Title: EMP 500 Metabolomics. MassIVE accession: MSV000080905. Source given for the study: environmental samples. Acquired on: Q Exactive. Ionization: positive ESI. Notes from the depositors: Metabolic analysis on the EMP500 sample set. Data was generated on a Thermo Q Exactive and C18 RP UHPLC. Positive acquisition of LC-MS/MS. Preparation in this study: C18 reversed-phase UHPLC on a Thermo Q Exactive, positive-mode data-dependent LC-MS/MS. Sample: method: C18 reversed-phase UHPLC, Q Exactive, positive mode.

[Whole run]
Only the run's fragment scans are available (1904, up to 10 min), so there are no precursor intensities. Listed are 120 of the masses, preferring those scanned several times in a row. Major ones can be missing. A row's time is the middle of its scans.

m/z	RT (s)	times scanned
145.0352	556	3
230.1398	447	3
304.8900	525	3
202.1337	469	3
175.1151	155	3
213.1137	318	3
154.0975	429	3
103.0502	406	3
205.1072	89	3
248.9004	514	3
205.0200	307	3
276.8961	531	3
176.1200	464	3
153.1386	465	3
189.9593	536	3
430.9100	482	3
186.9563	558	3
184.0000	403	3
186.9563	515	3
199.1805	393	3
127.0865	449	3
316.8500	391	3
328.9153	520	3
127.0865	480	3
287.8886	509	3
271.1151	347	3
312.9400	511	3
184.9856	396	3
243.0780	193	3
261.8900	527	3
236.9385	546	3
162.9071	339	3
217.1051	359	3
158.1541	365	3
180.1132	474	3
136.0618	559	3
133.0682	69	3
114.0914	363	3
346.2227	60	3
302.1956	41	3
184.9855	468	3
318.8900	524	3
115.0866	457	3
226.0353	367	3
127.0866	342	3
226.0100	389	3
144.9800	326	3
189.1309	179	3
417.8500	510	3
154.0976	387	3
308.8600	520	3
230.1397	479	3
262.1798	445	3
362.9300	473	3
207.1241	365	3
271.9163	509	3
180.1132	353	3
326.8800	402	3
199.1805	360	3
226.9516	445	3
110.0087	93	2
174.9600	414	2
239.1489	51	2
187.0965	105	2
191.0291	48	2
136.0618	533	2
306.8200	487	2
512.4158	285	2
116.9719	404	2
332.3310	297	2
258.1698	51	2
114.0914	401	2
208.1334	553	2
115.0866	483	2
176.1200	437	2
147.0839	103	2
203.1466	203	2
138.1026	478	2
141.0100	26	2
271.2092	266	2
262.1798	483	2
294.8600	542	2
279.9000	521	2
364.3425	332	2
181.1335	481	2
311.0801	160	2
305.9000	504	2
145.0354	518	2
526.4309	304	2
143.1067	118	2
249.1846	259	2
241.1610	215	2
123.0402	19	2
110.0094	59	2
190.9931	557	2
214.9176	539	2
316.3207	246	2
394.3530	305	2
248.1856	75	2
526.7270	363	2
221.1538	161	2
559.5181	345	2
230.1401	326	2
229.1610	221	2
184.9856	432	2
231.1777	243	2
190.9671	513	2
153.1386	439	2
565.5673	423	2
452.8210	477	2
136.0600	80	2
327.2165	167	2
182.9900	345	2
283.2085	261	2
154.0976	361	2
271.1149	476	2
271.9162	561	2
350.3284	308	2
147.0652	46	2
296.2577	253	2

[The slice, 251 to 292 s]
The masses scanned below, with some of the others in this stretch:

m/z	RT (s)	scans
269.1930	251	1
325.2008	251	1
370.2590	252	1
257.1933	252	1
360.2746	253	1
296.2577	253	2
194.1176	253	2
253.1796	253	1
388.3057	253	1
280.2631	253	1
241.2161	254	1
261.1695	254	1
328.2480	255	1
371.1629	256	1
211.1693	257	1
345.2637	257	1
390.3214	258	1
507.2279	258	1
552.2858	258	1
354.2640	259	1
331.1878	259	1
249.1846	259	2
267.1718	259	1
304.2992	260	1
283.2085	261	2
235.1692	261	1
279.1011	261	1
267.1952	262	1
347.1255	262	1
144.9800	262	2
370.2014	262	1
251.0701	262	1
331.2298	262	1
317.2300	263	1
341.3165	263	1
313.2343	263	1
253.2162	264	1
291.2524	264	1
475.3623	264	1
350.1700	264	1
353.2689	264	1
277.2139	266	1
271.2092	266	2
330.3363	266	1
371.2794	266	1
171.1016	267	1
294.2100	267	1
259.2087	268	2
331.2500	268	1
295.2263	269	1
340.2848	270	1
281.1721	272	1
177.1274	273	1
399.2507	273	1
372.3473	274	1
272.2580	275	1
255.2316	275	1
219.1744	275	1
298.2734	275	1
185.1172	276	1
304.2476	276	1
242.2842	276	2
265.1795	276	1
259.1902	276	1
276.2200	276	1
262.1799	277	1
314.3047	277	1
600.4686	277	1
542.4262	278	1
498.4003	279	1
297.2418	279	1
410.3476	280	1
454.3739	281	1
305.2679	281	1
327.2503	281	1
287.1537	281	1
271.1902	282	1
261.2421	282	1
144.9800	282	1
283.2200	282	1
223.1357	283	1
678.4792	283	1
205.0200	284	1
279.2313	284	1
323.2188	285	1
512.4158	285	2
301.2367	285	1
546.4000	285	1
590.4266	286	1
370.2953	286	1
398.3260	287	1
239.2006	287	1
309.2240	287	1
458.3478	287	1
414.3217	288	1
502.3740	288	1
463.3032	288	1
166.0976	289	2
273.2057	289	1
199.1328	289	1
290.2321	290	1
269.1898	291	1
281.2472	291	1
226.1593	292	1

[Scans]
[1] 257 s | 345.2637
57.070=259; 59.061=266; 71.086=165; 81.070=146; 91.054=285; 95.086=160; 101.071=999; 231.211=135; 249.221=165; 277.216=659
Likely formula C19H36O5 ([M+H]+, ion C19H37O5+).
Peak formulas, by exact mass:
m/z 57.070 C4H9+
m/z 71.086 C5H11+
m/z 81.070 C6H9+
m/z 91.054 C7H7+
m/z 95.086 C7H11+
m/z 231.211 C17H27+
m/z 249.221 C17H29O+
m/z 277.216 C18H29O2+

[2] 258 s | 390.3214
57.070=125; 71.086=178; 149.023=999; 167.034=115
Likely formula C21H40O5 ([M+NH4]+, ion C21H44NO5+).

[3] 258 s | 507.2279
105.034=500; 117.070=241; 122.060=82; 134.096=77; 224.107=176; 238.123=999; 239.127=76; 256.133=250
[M+H]+, C32H30N2O4, c1cccc(C(=O)NC(Cc2ccccc2)C(=O)OCC(Cc2ccccc2)NC(=O)c2ccccc2)c1, Asperphenamate [level 2].
Peak formulas, by exact mass:
m/z 105.034 C7H5O+ benzoyl
m/z 117.070 C9H9+
m/z 122.060 C7H8NO+ (piece *NC(=O)c1ccccc1)
m/z 134.096 C9H12N+
m/z 224.107 C15H14NO+ (piece *C(Cc1ccccc1)NC(=O)c1ccccc1)
m/z 238.123 C16H16NO+ (piece *CC(Cc1ccccc1)NC(=O)c1ccccc1)
m/z 256.133 C16H18NO2+

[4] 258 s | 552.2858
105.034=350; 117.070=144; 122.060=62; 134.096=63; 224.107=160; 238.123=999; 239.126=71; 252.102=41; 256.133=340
Likely formula C34H34N2O4 ([M+NH4]+, ion C34H38N3O4+).
Candidates for C34H34N2O4 [M+NH4]+, with the chance of each:
0.14 O=C(NC(COC(=O)C(CCCc1ccccc1)NC(=O)c1ccccc1)Cc1ccccc1)c1ccccc1 (in silico)
0.86 other
Peak formulas, by exact mass:
m/z 105.034 C7H5O+
m/z 117.070 C9H9+
m/z 122.060 C7H8NO+
m/z 134.096 C9H12N+
m/z 224.107 C15H14NO+
m/z 238.123 C16H16NO+
m/z 252.102 C16H14NO2+
m/z 256.133 C16H18NO2+

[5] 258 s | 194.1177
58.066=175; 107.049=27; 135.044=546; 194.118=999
Likely formula C11H16NO2 ([M]+, ion C11H16NO2+).
Candidates for C11H16NO2 [M]+, with the chance of each:
0.57 (4-carboxyphenyl)methyl-trimethylazanium, C[N+](C)(C)Cc1ccc(C(=O)O)cc1
0.06 (3-carboxyphenyl)methyl-trimethylazanium, C[N+](C)(C)Cc1cccc(C(=O)O)c1
0.37 other
Peak formulas, by exact mass:
m/z 58.066 C3H8N+
m/z 107.049 C7H7O+ (loss of C4H9NO)
m/z 135.044 C8H7O2+ (loss of C3H9N)
m/z 194.118 C11H16NO2+ precursor

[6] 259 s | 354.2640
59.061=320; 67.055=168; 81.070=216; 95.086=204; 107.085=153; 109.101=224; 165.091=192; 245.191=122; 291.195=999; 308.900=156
Likely formula C20H32O4 ([M+NH4]+, ion C20H36NO4+).
Peak formulas, by exact mass:
m/z 67.055 C5H7+
m/z 81.070 C6H9+
m/z 95.086 C7H11+
m/z 107.085 C8H11+
m/z 109.101 C8H13+
m/z 165.091 C10H13O2+
m/z 245.191 C17H25O+
m/z 291.195 C18H27O3+

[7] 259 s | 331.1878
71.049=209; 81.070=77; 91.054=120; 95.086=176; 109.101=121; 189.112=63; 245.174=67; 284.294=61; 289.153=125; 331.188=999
Likely formula C18H28O4 ([M+Na]+, ion C18H28NaO4+).
Candidates for C18H28O4 [M+Na]+, with the chance of each:
0.33 5-O-Methylembelin, CCCCCCCCCCCC1=C(O)C(=O)C=C(OC)C1=O
0.03 3-dodecyl-2,5-dihydroxycyclohexa-2,5-diene-1,4-dione, CCCCCCCCCCCCC1=C(O)C(=O)C=C(O)C1=O
0.64 other
Peak formulas, by exact mass:
m/z 71.049 C4H7O+
m/z 81.070 C6H9+
m/z 91.054 C7H7+
m/z 95.086 C7H11+
m/z 109.101 C8H13+
m/z 189.112 C9H17O4+
m/z 245.174 C13H25O4+ (loss of C5H3Na)
m/z 331.188 C18H28NaO4+ precursor

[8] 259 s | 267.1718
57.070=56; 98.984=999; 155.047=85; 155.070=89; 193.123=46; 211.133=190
[M+H]+ of C12H27O4P, probably Tributyl phosphate, CCCCOP(=O)(OCCCC)OCCCC.
Candidates for C12H27O4P [M+H]+, with the chance of each:
0.90 Tributyl phosphate, CCCCOP(=O)(OCCCC)OCCCC
0.10 other
Peak formulas, by exact mass:
m/z 57.070 C4H9+ (piece *CCCC)
m/z 98.984 H4O4P+
m/z 155.047 C4H12O4P+

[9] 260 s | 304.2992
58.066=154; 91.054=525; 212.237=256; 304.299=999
Likely Benzododecinium, CCCCCCCCCCCC[N+](C)(C)Cc1ccccc1 or a close isomer (C21H38N, [M]+).
Peak formulas, by exact mass:
m/z 58.066 C3H8N+
m/z 91.054 C7H7+
m/z 212.237 C14H30N+ (loss of C7H8)
m/z 304.299 C21H38N+ precursor

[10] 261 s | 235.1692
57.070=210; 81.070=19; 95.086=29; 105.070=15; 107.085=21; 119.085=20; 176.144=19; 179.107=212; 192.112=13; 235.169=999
[M+H]+ of C15H22O2; a weak lead is 3,5-Ditert-butyl-4-hydroxybenzaldehyde, CC(C)(C)c1cc(C=O)cc(C(C)(C)C)c1O or something close to it.
Candidates for C15H22O2 [M+H]+, with the chance of each:
0.42 3,5-Ditert-butyl-4-hydroxybenzaldehyde, CC(C)(C)c1cc(C=O)cc(C(C)(C)C)c1O
0.06 3,5-Di-tert-butylsalicylaldehyde, CC(C)(C)c1cc(C=O)c(O)c(C(C)(C)C)c1
0.52 other
Peak formulas, by exact mass:
m/z 57.070 C4H9+
m/z 81.070 C6H9+
m/z 95.086 C7H11+
m/z 105.070 C8H9+
m/z 107.085 C8H11+
m/z 119.085 C9H11+
m/z 179.107 C11H15O2+ (loss of C4H8)
m/z 235.169 C15H23O2+ precursor

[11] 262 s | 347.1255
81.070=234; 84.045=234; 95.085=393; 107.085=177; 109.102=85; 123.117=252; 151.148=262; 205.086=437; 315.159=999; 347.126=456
Ion formula C20H20NaO4+; adduct and structure open. Another ion of the same compound would help confirm this.

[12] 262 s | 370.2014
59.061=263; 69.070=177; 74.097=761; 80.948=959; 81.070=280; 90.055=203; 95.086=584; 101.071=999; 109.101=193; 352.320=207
Best ion formula, uncertain: C22H28NO4+. This scan alone may not settle the call.

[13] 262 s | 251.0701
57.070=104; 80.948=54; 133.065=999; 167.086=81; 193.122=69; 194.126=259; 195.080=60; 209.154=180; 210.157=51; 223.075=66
Ion formula C16H11O3+; adduct and structure open.

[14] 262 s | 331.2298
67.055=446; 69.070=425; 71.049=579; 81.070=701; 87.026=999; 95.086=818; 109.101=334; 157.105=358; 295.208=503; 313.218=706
Formula only (level 4): C18H34O3S, [M+H]+.
Peak formulas, by exact mass:
m/z 67.055 C5H7+
m/z 69.070 C5H9+
m/z 71.049 C4H7O+
m/z 81.070 C6H9+
m/z 87.026 C4H7S+
m/z 95.086 C7H11+
m/z 109.101 C8H13+
m/z 157.105 C9H17S+
m/z 295.208 C18H31OS+ (loss of 2 H2O)
m/z 313.218 C18H33O2S+ (loss of H2O)

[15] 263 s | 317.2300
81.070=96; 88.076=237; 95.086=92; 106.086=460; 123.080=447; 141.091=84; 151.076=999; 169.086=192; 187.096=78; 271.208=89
Low-mass fragments fit 106.086 C4H12NO2+, 95.086 C7H11+, 88.076 C4H10NO+, 81.070 C6H9+.

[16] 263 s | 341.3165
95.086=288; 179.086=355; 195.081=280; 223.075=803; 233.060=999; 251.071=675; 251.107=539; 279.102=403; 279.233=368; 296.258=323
Best ion formula, uncertain: C20H41N2O2+. This scan alone may not settle the call. Much of the strong signal is not assigned to this ion.

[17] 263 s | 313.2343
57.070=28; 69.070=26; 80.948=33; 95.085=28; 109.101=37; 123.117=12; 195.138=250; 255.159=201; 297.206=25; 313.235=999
Ion formula C16H34NaO4+; adduct and structure open. Another ion of the same compound would help confirm this.

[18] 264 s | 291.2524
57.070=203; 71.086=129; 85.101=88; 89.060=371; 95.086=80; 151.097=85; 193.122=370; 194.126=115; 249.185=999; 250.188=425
Ion formula C16H35O4+; adduct and structure open. Much of the strong signal is not assigned to this ion.

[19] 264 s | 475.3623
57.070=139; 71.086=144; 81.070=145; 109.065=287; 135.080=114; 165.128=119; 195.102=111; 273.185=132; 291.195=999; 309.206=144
Low-mass fragments fit 165.128 C11H17O+, 135.080 C9H11O+, 109.065 C7H9O+, 81.070 C6H9+, 71.086 C5H11+, 57.070 C4H9+. Candidate ion formulas, none certain: C26H51O7+, score 0.29.

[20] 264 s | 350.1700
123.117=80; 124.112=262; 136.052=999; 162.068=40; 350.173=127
Low-mass fragments fit 124.112 C8H14N+, 123.117 C9H15+. Candidate ion formulas, none certain: C13H30NNaO6P+, score 0.26; C17H24N3O5+, score 0.09.

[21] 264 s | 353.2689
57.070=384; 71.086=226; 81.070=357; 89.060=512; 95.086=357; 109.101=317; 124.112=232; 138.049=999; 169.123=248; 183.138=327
Ion formula C21H37O4+; adduct and structure open. This scan alone may not settle the call.
Peak formulas, by exact mass:
m/z 57.070 C4H9+
m/z 71.086 C5H11+
m/z 81.070 C6H9+
m/z 95.086 C7H11+
m/z 109.101 C8H13+
m/z 169.123 C10H17O2+
m/z 183.138 C11H19O2+

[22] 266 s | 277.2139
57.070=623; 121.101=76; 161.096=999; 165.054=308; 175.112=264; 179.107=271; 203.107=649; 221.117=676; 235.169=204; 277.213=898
Low-mass fragments fit 57.070 C4H9+.

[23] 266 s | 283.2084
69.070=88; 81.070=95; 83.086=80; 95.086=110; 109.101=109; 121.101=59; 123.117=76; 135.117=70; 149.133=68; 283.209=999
Best ion formula, uncertain: C17H31OS+.
Peak formulas, by exact mass:
m/z 69.070 C5H9+
m/z 81.070 C6H9+
m/z 83.086 C6H11+
m/z 95.086 C7H11+
m/z 109.101 C8H13+
m/z 121.101 C9H13+
m/z 123.117 C9H15+
m/z 135.117 C10H15+
m/z 149.133 C11H17+
m/z 283.209 C17H31OS+ precursor

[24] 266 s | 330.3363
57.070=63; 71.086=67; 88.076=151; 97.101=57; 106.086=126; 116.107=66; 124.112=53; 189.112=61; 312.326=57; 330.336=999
Ion formula C20H44NO2+; adduct and structure open.
Peak formulas, by exact mass:
m/z 57.070 C4H9+
m/z 71.086 C5H11+
m/z 97.101 C7H13+
m/z 312.326 C20H42NO+ (loss of H2O)
m/z 330.336 C20H44NO2+ precursor

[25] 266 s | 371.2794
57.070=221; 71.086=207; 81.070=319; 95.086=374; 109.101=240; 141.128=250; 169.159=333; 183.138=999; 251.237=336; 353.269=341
A weak lead: MG 18:2;O, C21H38O5, [M+H]+.
Peak formulas, by exact mass:
m/z 57.070 C4H9+
m/z 71.086 C5H11+
m/z 81.070 C6H9+
m/z 95.086 C7H11+
m/z 109.101 C8H13+
m/z 141.128 C9H17O+
m/z 169.159 C11H21O+
m/z 183.138 C11H19O2+
m/z 251.237 C17H31O+
m/z 353.269 C21H37O4+ (loss of H2O)

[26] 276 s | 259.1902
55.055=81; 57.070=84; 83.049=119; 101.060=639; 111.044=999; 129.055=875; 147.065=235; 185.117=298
[M+H]+ of dibutyladipate (C14H26O4); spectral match. CCCCOC(=O)CCCCC(=O)OCCCC.
Peak formulas, by exact mass:
m/z 55.055 C4H7+
m/z 57.070 C4H9+ (piece *CCCC)
m/z 83.049 C5H7O+
m/z 101.060 C5H9O2+ (piece *C(=O)OCCCC)
m/z 111.044 C6H7O2+
m/z 129.055 C6H9O3+
m/z 147.065 C6H11O4+
m/z 185.117 C10H17O3+ (piece *C(=O)CCCCC(=O)OCCCC)

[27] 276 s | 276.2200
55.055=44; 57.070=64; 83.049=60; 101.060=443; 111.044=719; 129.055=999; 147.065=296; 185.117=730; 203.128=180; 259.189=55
Low-mass fragments fit 57.070 C4H9+.

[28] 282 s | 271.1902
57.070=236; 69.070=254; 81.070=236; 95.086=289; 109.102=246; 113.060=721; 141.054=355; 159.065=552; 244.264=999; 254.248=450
Likely formula C15H26O4 ([M+H]+, ion C15H27O4+).
Peak formulas, by exact mass:
m/z 57.070 C4H9+
m/z 69.070 C5H9+
m/z 81.070 C6H9+
m/z 95.086 C7H11+
m/z 109.102 C8H13+
m/z 113.060 C6H9O2+
m/z 141.054 C7H9O3+
m/z 159.065 C7H11O4+

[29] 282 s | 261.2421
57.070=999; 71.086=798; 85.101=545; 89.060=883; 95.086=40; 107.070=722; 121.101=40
Likely 2-(2-undecoxyethoxy)ethanol, CCCCCCCCCCCOCCOCCO or a close isomer (C15H32O3, [M+H]+). Class: Organooxygen compounds.
Peak formulas, by exact mass:
m/z 57.070 C4H9+
m/z 71.086 C5H11+
m/z 85.101 C6H13+
m/z 95.086 C7H11+
m/z 107.070 C4H11O3+
m/z 121.101 C9H13+

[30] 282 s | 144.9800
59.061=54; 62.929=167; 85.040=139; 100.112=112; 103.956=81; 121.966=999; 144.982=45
Not annotated.

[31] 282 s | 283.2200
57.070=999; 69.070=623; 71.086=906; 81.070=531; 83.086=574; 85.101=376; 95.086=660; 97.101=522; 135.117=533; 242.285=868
Low-mass fragments fit 135.117 C10H15+, 97.101 C7H13+, 95.086 C7H11+, 85.101 C6H13+, 83.086 C6H11+, 81.070 C6H9+, 71.086 C5H11+, 69.070 C5H9+, 57.070 C4H9+.

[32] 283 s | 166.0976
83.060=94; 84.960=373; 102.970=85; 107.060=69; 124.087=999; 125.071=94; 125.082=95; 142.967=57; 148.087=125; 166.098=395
Likely formula C8H11N3O ([M+H]+, ion C8H12N3O+).
Candidates for C8H11N3O [M+H]+, with the chance of each:
0.08 N-(2,4-diaminophenyl)acetamide, CC(=O)Nc1ccc(N)cc1N
0.05 CC(=O)Nc1cnc(C)nc1C (in silico)
0.03 N-(2,5-dimethylpyrimidin-4-yl)acetamide, CC(=O)Nc1nc(C)ncc1C (in silico)
0.84 other
Peak formulas, by exact mass:
m/z 83.060 C4H7N2+ (loss of C4H5NO)
m/z 107.060 C6H7N2+ (loss of C2H5NO)
m/z 124.087 C6H10N3+ (loss of C2H2O)
m/z 125.071 C6H9N2O+ (loss of C2H3N)
m/z 148.087 C8H10N3+ (loss of H2O)
m/z 166.098 C8H12N3O+ precursor

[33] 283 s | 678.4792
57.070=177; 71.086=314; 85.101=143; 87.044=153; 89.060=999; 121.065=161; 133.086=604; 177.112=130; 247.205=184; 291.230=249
Likely formula C35H64O11 ([M+NH4]+, ion C35H68NO11+). Class: Phenol ethers.
Candidates for C35H64O11 [M+NH4]+, with the chance of each:
0.29 CCCCCCCCCc1ccc(OCCOCCOCCOCCOCCOCCOCCOCCOCCOCCO)cc1
0.14 CCCCCCC(C)(C)c1ccc(OCCOCCOCCOCCOCCOCCOCCOCCOCCOCCO)cc1
0.06 CC(C)C(C)CC(C)(C)c1ccc(OCCOCCOCCOCCOCCOCCOCCOCCOCCOCCO)cc1
0.03 CC(C)CCCCCCc1ccc(OCCOCCOCCOCCOCCOCCOCCOCCOCCOCCO)cc1
0.48 other
Peak formulas, by exact mass:
m/z 57.070 C4H9+
m/z 71.086 C5H11+
m/z 85.101 C6H13+
m/z 87.044 C4H7O2+
m/z 89.060 C4H9O2+
m/z 121.065 C8H9O+
m/z 133.086 C6H13O3+
m/z 177.112 C8H17O4+
m/z 247.205 C17H27O+

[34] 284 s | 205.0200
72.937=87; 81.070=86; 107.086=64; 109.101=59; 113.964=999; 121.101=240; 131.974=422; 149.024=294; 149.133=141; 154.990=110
Probably not a sample metabolite as such: iron adduct ion, FeC4H13N4S+.

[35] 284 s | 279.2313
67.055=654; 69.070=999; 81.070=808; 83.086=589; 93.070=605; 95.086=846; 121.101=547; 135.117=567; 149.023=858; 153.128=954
A weak lead: FA 18:2;O, C18H32O3, [M+H-H2O]+.
Peak formulas, by exact mass:
m/z 67.055 C5H7+
m/z 69.070 C5H9+
m/z 81.070 C6H9+
m/z 83.086 C6H11+
m/z 93.070 C7H9+
m/z 95.086 C7H11+
m/z 121.101 C9H13+
m/z 135.117 C10H15+
m/z 153.128 C10H17O+

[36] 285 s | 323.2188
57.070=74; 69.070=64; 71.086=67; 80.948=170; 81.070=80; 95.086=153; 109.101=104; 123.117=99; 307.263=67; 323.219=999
Likely formula C17H32O4 ([M+Na]+, ion C17H32NaO4+). Another ion of the same compound would help confirm this.
Peak formulas, by exact mass:
m/z 57.070 C4H9+
m/z 69.070 C5H9+
m/z 71.086 C5H11+
m/z 81.070 C6H9+
m/z 95.086 C7H11+
m/z 109.101 C8H13+
m/z 123.117 C9H15+
m/z 323.219 C17H32NaO4+ precursor

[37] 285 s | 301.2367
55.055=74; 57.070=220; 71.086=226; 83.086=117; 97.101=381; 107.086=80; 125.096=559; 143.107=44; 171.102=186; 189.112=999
Elutes with scan 36, and together they fit one molecule, C17H32O4, as [M+Na]+ there and [M+H]+ here. That would make the ion C17H33O4+.
Candidates for C17H32O4 [M+H]+, with the chance of each:
0.09 Dibutyl nonanedioate, CCCCOC(=O)CCCCCCCC(=O)OCCCC
0.04 bis(2-methylpropyl) nonanedioate, CC(C)COC(=O)CCCCCCCC(=O)OCC(C)C
0.87 other
Peak formulas, by exact mass:
m/z 55.055 C4H7+
m/z 57.070 C4H9+
m/z 71.086 C5H11+
m/z 83.086 C6H11+
m/z 97.101 C7H13+
m/z 107.086 C8H11+
m/z 125.096 C8H13O+
m/z 143.107 C8H15O2+
m/z 171.102 C9H15O3+
m/z 189.112 C9H17O4+

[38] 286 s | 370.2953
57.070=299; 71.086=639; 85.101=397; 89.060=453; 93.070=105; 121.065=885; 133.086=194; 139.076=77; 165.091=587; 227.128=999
Likely formula C21H36O4 ([M+NH4]+, ion C21H40NO4+).
Peak formulas, by exact mass:
m/z 57.070 C4H9+
m/z 71.086 C5H11+
m/z 85.101 C6H13+
m/z 93.070 C7H9+
m/z 121.065 C8H9O+
m/z 139.076 C8H11O2+
m/z 165.091 C10H13O2+
m/z 227.128 C12H19O4+

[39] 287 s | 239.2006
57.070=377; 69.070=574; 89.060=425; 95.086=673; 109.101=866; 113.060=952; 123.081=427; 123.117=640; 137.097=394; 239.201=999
Ion formula C15H27O2+; adduct and structure open.
Peak formulas, by exact mass:
m/z 57.070 C4H9+
m/z 69.070 C5H9+
m/z 95.086 C7H11+
m/z 109.101 C8H13+
m/z 113.060 C6H9O2+
m/z 123.081 C8H11O+
m/z 123.117 C9H15+
m/z 137.097 C9H13O+
m/z 239.201 C15H27O2+ precursor

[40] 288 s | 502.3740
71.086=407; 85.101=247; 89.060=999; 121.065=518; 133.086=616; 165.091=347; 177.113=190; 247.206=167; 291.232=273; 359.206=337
Ion formula C27H52NO7+; adduct and structure open.
Peak formulas, by exact mass:
m/z 71.086 C5H11+
m/z 85.101 C6H13+
m/z 121.065 C8H9O+
m/z 165.091 C10H13O2+
m/z 247.206 C17H27O+
m/z 359.206 C18H31O7+

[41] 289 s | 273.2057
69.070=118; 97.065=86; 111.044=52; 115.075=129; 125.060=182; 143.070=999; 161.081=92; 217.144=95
Likely formula C15H28O4 ([M+H]+, ion C15H29O4+).
Peak formulas, by exact mass:
m/z 69.070 C5H9+
m/z 97.065 C6H9O+
m/z 111.044 C6H7O2+
m/z 115.075 C6H11O2+
m/z 125.060 C7H9O2+
m/z 143.070 C7H11O3+
m/z 161.081 C7H13O4+
m/z 217.144 C11H21O4+ (loss of C4H8)

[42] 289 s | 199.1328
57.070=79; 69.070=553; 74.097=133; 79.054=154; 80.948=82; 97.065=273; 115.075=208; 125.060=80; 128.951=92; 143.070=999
Ion formula C11H19O3+; adduct and structure open.
Peak formulas, by exact mass:
m/z 57.070 C4H9+
m/z 69.070 C5H9+
m/z 79.054 C6H7+
m/z 97.065 C6H9O+
m/z 115.075 C6H11O2+ (loss of C5H8O)
m/z 125.060 C7H9O2+ (loss of C4H10O)
m/z 143.070 C7H11O3+ (loss of C4H8)

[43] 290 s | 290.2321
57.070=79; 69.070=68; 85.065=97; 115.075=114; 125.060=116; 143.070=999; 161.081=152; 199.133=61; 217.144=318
Comes out with scan 41, and the two masses fit one molecule, C15H28O4, as [M+H]+ there and [M+NH4]+ here. So this ion is probably C15H32NO4+.
Peak formulas, by exact mass:
m/z 57.070 C4H9+
m/z 69.070 C5H9+
m/z 85.065 C5H9O+
m/z 115.075 C6H11O2+
m/z 125.060 C7H9O2+
m/z 143.070 C7H11O3+
m/z 161.081 C7H13O4+
m/z 217.144 C11H21O4+ (loss of C4H11N)

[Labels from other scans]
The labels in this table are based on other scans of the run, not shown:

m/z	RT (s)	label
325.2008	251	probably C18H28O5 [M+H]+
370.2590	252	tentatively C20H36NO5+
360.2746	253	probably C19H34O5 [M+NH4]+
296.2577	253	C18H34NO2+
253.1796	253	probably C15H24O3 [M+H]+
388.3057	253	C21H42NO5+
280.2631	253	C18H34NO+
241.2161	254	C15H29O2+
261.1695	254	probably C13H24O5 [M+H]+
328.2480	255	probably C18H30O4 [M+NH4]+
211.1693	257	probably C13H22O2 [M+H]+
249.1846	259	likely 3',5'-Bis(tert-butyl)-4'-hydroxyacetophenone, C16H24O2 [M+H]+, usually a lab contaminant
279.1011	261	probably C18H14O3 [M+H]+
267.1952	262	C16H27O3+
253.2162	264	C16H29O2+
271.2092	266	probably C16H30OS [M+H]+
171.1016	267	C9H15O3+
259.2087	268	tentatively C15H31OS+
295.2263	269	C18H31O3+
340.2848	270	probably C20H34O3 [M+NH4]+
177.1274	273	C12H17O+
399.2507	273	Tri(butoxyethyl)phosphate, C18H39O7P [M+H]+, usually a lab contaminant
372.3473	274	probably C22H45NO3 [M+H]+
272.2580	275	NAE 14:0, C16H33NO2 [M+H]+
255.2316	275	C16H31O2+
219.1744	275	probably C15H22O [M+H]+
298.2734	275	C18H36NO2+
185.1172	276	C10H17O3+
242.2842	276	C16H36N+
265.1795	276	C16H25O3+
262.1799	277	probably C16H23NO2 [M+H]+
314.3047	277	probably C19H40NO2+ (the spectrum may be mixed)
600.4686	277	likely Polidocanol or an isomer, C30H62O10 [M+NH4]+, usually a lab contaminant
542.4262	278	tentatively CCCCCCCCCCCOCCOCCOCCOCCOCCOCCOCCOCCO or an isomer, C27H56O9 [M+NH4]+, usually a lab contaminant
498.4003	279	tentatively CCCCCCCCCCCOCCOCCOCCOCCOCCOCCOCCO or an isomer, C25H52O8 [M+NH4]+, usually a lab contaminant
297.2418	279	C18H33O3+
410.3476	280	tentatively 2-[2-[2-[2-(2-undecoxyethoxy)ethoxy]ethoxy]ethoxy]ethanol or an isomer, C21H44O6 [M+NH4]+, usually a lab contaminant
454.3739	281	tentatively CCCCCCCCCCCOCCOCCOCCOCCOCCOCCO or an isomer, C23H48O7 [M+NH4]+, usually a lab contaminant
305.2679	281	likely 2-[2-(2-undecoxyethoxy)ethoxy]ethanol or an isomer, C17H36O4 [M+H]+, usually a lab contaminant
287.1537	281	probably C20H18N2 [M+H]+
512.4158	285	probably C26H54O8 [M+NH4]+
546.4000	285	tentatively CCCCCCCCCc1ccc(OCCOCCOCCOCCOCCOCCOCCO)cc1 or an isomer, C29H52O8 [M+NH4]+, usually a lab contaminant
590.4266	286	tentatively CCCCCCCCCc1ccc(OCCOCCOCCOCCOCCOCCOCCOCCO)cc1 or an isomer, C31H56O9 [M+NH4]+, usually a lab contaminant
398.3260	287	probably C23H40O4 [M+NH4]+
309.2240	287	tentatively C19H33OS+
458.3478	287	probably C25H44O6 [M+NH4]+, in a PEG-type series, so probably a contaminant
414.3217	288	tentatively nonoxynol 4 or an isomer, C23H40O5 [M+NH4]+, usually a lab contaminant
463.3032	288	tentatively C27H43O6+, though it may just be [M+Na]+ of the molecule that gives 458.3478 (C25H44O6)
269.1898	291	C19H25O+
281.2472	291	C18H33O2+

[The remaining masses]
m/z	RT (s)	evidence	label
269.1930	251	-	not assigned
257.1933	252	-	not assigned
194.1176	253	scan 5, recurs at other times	probably C11H16NO2 [M]+ (perhaps background, or a peak's tail)
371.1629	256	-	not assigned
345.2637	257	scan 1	probably C19H36O5 [M+H]+
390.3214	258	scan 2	probably C21H40O5 [M+NH4]+
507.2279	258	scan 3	putatively Asperphenamate, C32H30N2O4 [M+H]+
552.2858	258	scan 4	probably C34H34N2O4 [M+NH4]+
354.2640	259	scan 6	probably C20H32O4 [M+NH4]+
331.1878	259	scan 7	probably C18H28O4 [M+Na]+
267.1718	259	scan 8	likely Tributyl phosphate, C12H27O4P [M+H]+, usually a lab contaminant
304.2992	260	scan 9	likely Benzododecinium or an isomer, C21H38N [M]+, usually a lab contaminant
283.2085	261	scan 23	tentatively C17H31OS+
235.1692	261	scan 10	tentatively 3,5-Ditert-butyl-4-hydroxybenzaldehyde or an isomer, C15H22O2 [M+H]+, usually a lab contaminant
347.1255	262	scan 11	probably C20H20NaO4+
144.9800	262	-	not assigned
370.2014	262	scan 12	tentatively C22H28NO4+
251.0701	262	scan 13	probably C16H11O3+
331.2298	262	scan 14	probably C18H34O3S [M+H]+
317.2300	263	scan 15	not assigned
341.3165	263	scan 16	tentatively C20H41N2O2+ (the spectrum may be mixed)
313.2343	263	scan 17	probably C16H34NaO4+
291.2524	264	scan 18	probably C16H35O4+ (the spectrum may be mixed)
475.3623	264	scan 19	not assigned
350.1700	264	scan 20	not assigned
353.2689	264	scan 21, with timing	probably [M+H-H2O]+ of the molecule that gives 371.2794 (tentatively MG 18:2;O)
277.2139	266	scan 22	not assigned
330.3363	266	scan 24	C20H44NO2+
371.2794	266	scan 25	tentatively MG 18:2;O, C21H38O5 [M+H]+
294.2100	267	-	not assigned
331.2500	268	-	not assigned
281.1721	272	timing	probably [M+Na]+ of the molecule that gives 259.1902 (putatively dibutyladipate), usually a lab contaminant
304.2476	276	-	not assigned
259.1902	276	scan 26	putatively dibutyladipate, C14H26O4 [M+H]+, usually a lab contaminant
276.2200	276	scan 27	not assigned
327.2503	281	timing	probably [M+Na]+ of the molecule that gives 305.2679 (likely 2-[2-(2-undecoxyethoxy)ethoxy]ethanol or an isomer), usually a lab contaminant
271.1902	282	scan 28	probably C15H26O4 [M+H]+
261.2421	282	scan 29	likely 2-(2-undecoxyethoxy)ethanol or an isomer, C15H32O3 [M+H]+, usually a lab contaminant
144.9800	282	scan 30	not assigned
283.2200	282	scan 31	not assigned
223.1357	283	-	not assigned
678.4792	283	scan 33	probably C35H64O11 [M+NH4]+
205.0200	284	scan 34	probably an iron adduct ion
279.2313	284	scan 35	tentatively FA 18:2;O, C18H32O3 [M+H-H2O]+
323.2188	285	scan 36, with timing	probably [M+Na]+ of the molecule that gives 301.2367 (C17H32O4)
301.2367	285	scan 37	probably C17H32O4 [M+H]+
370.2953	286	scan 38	probably C21H36O4 [M+NH4]+, in a PEG-type series, so probably a contaminant
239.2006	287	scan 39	C15H27O2+
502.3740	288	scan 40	C27H52NO7+, in a PEG-type series, so probably a contaminant
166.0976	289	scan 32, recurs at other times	probably C8H11N3O [M+H]+ (perhaps background, or a peak's tail)
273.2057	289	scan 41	probably C15H28O4 [M+H]+
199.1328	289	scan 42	C11H19O3+
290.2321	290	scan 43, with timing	probably [M+NH4]+ of the molecule that gives 273.2057 (C15H28O4)
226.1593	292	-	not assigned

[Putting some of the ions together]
- At 266 s, 2 masses probably come from one molecule, tentatively MG 18:2;O (C21H38O5): 371.2794 [M+H]+ and 353.2689 [M+H-H2O]+.
- At 276 s, 2 masses probably come from one molecule, putatively dibutyladipate (C14H26O4), usually a lab contaminant: 259.1902 [M+H]+ and 281.1721 [M+Na]+.
- At 281 s, 2 masses probably come from one molecule, likely 2-[2-(2-undecoxyethoxy)ethoxy]ethanol or an isomer (C17H36O4), usually a lab contaminant: 305.2679 [M+H]+ and 327.2503 [M+Na]+.
- At 285 s, 2 masses probably come from one molecule, C17H32O4: 301.2367 [M+H]+ and 323.2188 [M+Na]+.
- At 289 s, 2 masses probably come from one molecule, C15H28O4: 273.2057 [M+H]+ and 290.2321 [M+NH4]+.